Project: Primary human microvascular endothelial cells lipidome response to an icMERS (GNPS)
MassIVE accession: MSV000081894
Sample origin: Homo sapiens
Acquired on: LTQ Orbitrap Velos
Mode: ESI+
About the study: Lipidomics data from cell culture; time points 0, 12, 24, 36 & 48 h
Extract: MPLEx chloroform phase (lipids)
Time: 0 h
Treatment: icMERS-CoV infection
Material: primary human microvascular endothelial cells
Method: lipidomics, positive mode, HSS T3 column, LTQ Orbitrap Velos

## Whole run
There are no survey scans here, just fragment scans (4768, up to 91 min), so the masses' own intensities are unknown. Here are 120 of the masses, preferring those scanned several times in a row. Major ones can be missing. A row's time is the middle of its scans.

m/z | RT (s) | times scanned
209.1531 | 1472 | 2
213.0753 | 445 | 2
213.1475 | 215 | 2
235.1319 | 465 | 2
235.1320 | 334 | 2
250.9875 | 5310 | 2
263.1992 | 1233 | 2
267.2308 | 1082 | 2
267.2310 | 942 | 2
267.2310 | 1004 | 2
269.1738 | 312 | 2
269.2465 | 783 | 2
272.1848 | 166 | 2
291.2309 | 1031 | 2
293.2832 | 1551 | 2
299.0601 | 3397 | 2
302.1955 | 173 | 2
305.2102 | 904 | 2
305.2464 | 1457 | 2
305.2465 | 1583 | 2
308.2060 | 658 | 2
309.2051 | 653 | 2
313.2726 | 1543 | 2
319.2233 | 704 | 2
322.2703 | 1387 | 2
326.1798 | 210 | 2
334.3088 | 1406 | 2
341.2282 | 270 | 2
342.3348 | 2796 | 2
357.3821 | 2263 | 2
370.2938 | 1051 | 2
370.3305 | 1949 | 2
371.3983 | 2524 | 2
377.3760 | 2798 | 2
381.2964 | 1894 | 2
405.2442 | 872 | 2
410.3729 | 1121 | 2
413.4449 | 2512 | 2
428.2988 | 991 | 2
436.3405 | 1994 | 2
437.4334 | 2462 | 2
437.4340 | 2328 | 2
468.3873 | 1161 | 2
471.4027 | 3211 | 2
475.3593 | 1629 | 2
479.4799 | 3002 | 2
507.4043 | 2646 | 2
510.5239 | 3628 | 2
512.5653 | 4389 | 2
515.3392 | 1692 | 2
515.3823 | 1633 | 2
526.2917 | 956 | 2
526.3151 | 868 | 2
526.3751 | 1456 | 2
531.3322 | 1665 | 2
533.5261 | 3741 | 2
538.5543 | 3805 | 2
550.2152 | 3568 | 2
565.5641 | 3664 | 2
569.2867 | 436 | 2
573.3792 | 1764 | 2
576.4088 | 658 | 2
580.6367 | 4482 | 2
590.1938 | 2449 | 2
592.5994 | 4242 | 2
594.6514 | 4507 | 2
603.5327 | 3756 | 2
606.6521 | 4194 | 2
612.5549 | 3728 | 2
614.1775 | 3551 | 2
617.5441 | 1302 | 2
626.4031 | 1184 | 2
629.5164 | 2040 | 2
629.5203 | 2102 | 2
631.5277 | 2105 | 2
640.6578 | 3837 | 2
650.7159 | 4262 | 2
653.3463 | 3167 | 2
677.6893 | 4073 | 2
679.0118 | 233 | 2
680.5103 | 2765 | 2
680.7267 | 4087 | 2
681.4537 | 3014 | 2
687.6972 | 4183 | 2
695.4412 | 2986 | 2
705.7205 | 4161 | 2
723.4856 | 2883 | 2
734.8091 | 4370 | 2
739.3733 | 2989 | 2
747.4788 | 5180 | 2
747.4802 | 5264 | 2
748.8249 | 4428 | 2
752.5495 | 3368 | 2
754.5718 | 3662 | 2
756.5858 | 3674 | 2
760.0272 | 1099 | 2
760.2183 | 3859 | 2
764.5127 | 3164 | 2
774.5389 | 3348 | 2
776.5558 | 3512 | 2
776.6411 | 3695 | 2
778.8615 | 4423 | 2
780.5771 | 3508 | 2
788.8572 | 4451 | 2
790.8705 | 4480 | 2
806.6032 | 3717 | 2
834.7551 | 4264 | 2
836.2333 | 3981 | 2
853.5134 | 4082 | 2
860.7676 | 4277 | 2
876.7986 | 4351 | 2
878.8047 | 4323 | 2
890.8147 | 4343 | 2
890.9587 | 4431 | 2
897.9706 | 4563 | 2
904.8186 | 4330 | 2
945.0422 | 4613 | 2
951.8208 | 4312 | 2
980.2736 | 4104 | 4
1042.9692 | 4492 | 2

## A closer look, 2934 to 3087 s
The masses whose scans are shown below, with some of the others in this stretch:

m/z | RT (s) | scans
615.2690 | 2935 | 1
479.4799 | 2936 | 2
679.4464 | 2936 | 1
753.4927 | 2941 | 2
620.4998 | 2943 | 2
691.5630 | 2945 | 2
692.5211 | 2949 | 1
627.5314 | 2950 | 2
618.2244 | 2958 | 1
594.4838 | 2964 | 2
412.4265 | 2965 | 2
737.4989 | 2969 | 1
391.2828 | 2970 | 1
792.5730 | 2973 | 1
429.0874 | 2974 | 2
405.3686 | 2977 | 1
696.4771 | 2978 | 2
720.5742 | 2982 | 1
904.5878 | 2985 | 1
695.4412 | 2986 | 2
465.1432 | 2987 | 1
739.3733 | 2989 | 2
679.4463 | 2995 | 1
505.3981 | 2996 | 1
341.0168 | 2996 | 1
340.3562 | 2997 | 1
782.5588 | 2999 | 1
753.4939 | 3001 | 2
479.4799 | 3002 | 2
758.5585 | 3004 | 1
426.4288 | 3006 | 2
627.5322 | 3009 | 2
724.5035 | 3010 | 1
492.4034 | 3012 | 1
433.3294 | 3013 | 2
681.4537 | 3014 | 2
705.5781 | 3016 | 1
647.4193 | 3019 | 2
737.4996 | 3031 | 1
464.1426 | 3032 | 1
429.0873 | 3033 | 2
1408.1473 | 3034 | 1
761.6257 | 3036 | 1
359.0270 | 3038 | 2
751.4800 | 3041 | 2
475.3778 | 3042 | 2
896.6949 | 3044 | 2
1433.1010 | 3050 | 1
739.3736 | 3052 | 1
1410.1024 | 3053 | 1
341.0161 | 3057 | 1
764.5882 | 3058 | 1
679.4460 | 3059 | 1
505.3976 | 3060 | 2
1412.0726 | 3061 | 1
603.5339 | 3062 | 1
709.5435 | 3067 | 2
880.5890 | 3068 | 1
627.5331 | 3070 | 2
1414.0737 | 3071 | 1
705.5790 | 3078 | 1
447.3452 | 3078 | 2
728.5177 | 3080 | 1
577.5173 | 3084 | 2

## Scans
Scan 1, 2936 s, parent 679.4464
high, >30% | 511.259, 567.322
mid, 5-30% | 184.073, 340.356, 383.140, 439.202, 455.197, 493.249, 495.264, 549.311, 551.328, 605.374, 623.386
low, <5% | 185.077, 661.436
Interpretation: Tentative composition C42H64O5P+. Confidence 0.53.
Assigned peaks: 383.140 = C22H24O4P+ | 439.202 = C26H32O4P+ | 455.197 = C26H32O5P+ | 493.249 = C30H38O4P+ (loss of C12H26O) | 495.264 = C30H40O4P+ (loss of C12H24O) | 511.259 = C30H40O5P+ (loss of C12H24) | 549.311 = C34H46O4P+ (loss of C8H18O) | 551.328 = C34H48O4P+ (loss of C8H16O) | 567.322 = C34H48O5P+ (loss of C8H16) | 605.374 = C38H54O4P+ (loss of C4H10O) | 623.386 = C38H56O5P+ (loss of C4H8)
Structure candidates for C42H63O5P [M+H]+, most likely first: CC(C)(C)c1ccc(OP(=O)(Oc2ccc(C(C)(C)C)cc2C(C)(C)C)Oc2ccc(C(C)(C)CO)cc2C(C)(C)C)c(C(C)(C)C)c1 (in silico): 0.14 | none of these: 0.86

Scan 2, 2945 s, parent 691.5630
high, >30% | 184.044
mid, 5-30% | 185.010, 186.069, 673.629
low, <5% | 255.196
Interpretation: Tentative composition C38H78N2O6P+. What was isolated is the M+2 isotope of that ion.

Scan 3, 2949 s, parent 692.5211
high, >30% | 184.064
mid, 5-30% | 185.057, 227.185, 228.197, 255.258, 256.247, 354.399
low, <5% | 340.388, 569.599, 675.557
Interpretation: Tentative composition C37H75NO8P+. Confidence 0.66.
Assigned peaks: 185.057 = C5H14O5P+

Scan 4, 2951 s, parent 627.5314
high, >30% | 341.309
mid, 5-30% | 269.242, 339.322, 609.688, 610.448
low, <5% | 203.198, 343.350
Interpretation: The ion is C41H71O4+. This scan alone may not settle the call. Much of the strong signal is not assigned to this ion.

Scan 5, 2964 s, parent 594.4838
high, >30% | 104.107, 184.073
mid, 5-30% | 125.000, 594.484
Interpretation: The ion is C32H69NO6P+. Confidence 1.00.
Assigned peaks: 104.107 = C5H14NO+ | 125.000 = C2H6O4P+ | 184.073 = C5H15NO4P+ | 594.484 = C32H69NO6P+ (precursor)

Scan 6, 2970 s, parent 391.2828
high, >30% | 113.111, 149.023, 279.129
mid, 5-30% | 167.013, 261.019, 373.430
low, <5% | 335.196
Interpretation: Likely formula C24H38O4 ([M+H]+, ion C24H39O4+).

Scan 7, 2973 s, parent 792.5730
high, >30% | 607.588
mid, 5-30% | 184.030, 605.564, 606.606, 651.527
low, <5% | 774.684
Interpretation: Tentative composition C42H83NO10P+. Confidence 0.75.

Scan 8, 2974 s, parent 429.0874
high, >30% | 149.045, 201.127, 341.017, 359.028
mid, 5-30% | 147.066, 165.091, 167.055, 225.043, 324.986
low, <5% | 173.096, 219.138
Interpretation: Reads as siloxane background ion. Confidence 0.95.

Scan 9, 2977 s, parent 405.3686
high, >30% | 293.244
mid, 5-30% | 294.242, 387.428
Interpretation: Tentative composition C25H50NaO2+. Confidence 0.54.
Assigned peaks: 293.244 = C17H34NaO2+ (loss of C8H16)
Structure candidates for C25H50O2 [M+Na]+, most likely first: Pentacosanoic acid, CCCCCCCCCCCCCCCCCCCCCCCCC(=O)O: 0.37 | none of these: 0.63

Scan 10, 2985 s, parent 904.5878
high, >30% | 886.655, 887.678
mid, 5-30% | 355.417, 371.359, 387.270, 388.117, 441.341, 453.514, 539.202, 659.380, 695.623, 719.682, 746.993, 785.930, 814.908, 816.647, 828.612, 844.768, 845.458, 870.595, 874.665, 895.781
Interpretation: Tentative composition C47H87NO13P+. Much of the strong signal is not assigned to this ion.

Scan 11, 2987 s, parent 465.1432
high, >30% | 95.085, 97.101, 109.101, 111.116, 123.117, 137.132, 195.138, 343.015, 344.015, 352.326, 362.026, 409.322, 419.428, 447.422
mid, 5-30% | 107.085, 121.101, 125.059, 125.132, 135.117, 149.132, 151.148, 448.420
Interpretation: Fragments with one fitting formula: 151.148 C11H19+, 149.132 C11H17+, 137.132 C10H17+, 125.132 C9H17+, 125.059 C7H9O2+, 123.117 C9H15+, 121.101 C9H13+, 111.116 C8H15+, 109.101 C8H13+, 107.085 C8H11+, 97.101 C7H13+, 95.085 C7H11+. Formula: undetermined. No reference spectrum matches.

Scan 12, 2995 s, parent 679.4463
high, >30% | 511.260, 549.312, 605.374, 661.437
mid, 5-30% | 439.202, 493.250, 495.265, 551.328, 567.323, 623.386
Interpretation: Precursor loses H2O to 661.437. Formula candidates: C42H64O5P+ 0.49; C32H63N4O11+ 0.21. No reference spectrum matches.

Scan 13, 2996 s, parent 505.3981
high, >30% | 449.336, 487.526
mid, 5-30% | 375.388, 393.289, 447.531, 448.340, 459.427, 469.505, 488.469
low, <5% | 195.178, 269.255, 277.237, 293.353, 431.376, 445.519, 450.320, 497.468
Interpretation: Tentative composition C30H53N2O4+. This scan alone may not settle the call.

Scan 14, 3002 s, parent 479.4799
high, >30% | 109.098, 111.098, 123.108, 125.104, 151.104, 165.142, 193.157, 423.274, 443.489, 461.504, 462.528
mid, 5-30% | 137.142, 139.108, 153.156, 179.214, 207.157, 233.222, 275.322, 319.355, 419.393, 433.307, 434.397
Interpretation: Tentative composition C32H63O2+. This scan alone may not settle the call. Much of the strong signal is not assigned to this ion.

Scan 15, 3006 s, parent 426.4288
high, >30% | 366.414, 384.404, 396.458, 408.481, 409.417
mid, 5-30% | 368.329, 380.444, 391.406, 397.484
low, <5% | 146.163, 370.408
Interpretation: The ion is C27H56NO2+. This scan alone may not settle the call. Much of the strong signal is not assigned to this ion.

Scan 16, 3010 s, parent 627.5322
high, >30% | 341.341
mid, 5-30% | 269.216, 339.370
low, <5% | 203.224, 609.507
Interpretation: Tentative composition C41H71O4+.
Assigned peaks: 341.341 = C22H45O2+

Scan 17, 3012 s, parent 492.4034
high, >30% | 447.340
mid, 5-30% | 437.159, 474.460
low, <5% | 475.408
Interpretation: Tentative composition C30H54NO4+. This scan alone may not settle the call. Much of the strong signal is not assigned to this ion.

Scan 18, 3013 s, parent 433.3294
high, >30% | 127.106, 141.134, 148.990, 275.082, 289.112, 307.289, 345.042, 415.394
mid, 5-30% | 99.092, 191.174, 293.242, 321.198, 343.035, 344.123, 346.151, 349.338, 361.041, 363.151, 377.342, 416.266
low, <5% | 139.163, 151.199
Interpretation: Tentative composition C27H45O4+. This scan alone may not settle the call.

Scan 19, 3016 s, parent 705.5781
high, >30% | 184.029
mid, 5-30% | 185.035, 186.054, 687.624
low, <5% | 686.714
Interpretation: Tentative composition C40H82O7P+. This scan alone may not settle the call. Confidence 0.54.
Assigned peaks: 184.029 = C8H9O3P+• | 185.035 = C8H10O3P+

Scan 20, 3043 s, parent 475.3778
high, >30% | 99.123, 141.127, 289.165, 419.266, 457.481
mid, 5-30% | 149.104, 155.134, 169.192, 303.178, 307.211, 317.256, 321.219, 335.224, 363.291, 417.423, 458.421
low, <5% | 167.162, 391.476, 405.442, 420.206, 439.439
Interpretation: Tentative composition C30H51O4+. This scan alone may not settle the call. Much of the strong signal is not assigned to this ion.

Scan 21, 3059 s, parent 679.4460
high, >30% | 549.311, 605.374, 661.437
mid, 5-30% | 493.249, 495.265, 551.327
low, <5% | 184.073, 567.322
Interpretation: Precursor loses H2O to 661.437. Formula candidates: C42H64O5P+ 0.55; C32H63N4O11+ 0.23. If right, neutral C42H63O5P, [M+H]+. Assuming C42H64O5P+: peaks explained: 661.437 C42H62O4P+, 605.374 C38H54O4P+, 551.327 C34H48O4P+, 549.311 C34H46O4P+, 495.265 C30H40O4P+, 493.249 C30H38O4P+. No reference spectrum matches.

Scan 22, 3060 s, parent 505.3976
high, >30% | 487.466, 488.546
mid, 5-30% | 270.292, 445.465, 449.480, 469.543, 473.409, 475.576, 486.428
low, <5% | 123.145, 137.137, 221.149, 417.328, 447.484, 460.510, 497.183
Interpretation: Tentative composition C30H53N2O4+. This scan alone may not settle the call.

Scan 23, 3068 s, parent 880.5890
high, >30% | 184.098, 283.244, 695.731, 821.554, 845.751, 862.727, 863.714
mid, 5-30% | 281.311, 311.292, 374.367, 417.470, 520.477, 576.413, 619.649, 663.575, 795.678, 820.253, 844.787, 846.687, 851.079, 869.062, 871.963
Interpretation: Tentative composition C45H87NO13P+. This scan alone may not settle the call. Much of the strong signal is not assigned to this ion.

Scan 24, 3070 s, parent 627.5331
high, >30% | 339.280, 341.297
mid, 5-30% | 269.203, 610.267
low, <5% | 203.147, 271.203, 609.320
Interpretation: Tentative composition C41H71O4+. This scan alone may not settle the call. Much of the strong signal is not assigned to this ion.

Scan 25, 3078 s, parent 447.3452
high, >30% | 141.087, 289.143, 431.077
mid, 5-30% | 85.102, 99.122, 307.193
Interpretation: Likely formula C28H46O4 ([M+H]+, ion C28H47O4+). Much of the strong signal is not assigned to this ion.

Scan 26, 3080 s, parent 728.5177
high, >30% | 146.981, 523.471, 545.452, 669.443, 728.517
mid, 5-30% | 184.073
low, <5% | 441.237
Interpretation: Likely formula C38H76NO8P ([M+Na]+, ion C38H76NNaO8P+). Confidence 0.90.
Assigned peaks: 146.981 = C2H5NaO4P+ | 523.471 = C33H63O4+ | 545.452 = C33H62NaO4+ (loss of C5H14NO4P) | 669.443 = C35H67NaO8P+ (loss of C3H9N) | 728.517 = C38H76NNaO8P+ (precursor)

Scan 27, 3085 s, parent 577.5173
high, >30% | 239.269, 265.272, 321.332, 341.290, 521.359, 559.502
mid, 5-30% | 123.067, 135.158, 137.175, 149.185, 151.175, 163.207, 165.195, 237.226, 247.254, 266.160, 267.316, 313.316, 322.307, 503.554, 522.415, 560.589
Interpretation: Tentative composition C37H69O4+.

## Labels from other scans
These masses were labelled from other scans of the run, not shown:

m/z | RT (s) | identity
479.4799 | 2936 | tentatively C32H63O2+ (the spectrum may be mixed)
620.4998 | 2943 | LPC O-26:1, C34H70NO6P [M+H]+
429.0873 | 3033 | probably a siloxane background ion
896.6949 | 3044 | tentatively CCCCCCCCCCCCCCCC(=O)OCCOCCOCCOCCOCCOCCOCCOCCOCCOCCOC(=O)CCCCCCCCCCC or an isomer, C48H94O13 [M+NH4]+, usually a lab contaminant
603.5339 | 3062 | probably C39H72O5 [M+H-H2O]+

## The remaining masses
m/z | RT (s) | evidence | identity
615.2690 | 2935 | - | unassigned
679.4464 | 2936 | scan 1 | tentatively C42H64O5P+
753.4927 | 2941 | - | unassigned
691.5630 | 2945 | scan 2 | perhaps an isotope peak of C38H78N2O6P+
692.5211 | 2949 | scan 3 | tentatively C37H75NO8P+
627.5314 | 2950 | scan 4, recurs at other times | probably C41H71O4+ (the spectrum may be mixed) (perhaps background, or a peak's tail)
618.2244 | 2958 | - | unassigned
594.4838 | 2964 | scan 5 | C32H69NO6P+
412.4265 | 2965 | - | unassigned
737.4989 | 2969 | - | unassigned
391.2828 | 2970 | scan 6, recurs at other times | probably C24H38O4 [M+H]+ (perhaps background, or a peak's tail)
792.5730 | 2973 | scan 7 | tentatively C42H83NO10P+
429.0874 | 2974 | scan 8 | probably a siloxane background ion
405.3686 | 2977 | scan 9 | tentatively C25H50NaO2+
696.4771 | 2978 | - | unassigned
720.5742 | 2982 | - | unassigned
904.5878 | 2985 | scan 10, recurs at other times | tentatively C47H87NO13P+ (the spectrum may be mixed) (perhaps background, or a peak's tail)
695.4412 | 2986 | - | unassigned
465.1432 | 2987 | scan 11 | unassigned
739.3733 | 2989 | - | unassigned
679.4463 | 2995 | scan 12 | unassigned
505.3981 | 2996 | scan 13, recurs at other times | tentatively C30H53N2O4+ (perhaps background, or a peak's tail)
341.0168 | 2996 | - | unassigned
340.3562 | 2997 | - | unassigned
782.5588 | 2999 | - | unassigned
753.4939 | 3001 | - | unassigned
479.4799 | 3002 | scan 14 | tentatively C32H63O2+ (the spectrum may be mixed)
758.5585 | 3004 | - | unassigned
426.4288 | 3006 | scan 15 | probably C27H56NO2+ (the spectrum may be mixed)
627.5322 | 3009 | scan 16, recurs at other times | tentatively C41H71O4+ (perhaps background, or a peak's tail)
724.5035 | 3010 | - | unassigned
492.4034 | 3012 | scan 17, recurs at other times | tentatively C30H54NO4+ (the spectrum may be mixed) (perhaps background, or a peak's tail)
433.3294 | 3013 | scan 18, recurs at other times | tentatively C27H45O4+ (perhaps background, or a peak's tail)
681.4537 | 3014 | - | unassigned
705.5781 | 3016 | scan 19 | tentatively C40H82O7P+
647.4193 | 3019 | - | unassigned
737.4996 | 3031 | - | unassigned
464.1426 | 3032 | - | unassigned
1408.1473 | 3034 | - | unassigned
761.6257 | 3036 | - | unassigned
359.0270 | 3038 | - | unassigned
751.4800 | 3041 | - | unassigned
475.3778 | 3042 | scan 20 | tentatively C30H51O4+ (the spectrum may be mixed)
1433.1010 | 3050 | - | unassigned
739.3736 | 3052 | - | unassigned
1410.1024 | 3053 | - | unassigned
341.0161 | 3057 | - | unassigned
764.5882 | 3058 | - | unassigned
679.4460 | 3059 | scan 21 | unassigned
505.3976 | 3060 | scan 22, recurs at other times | tentatively C30H53N2O4+ (perhaps background, or a peak's tail)
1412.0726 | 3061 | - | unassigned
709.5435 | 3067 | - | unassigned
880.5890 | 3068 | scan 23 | tentatively C45H87NO13P+ (the spectrum may be mixed)
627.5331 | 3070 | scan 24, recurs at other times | tentatively C41H71O4+ (the spectrum may be mixed) (perhaps background, or a peak's tail)
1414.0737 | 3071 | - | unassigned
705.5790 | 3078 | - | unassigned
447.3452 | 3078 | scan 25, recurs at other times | probably C28H46O4 [M+H]+ (the spectrum may be mixed) (perhaps background, or a peak's tail)
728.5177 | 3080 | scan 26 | probably C38H76NO8P [M+Na]+
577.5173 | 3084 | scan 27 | tentatively C37H69O4+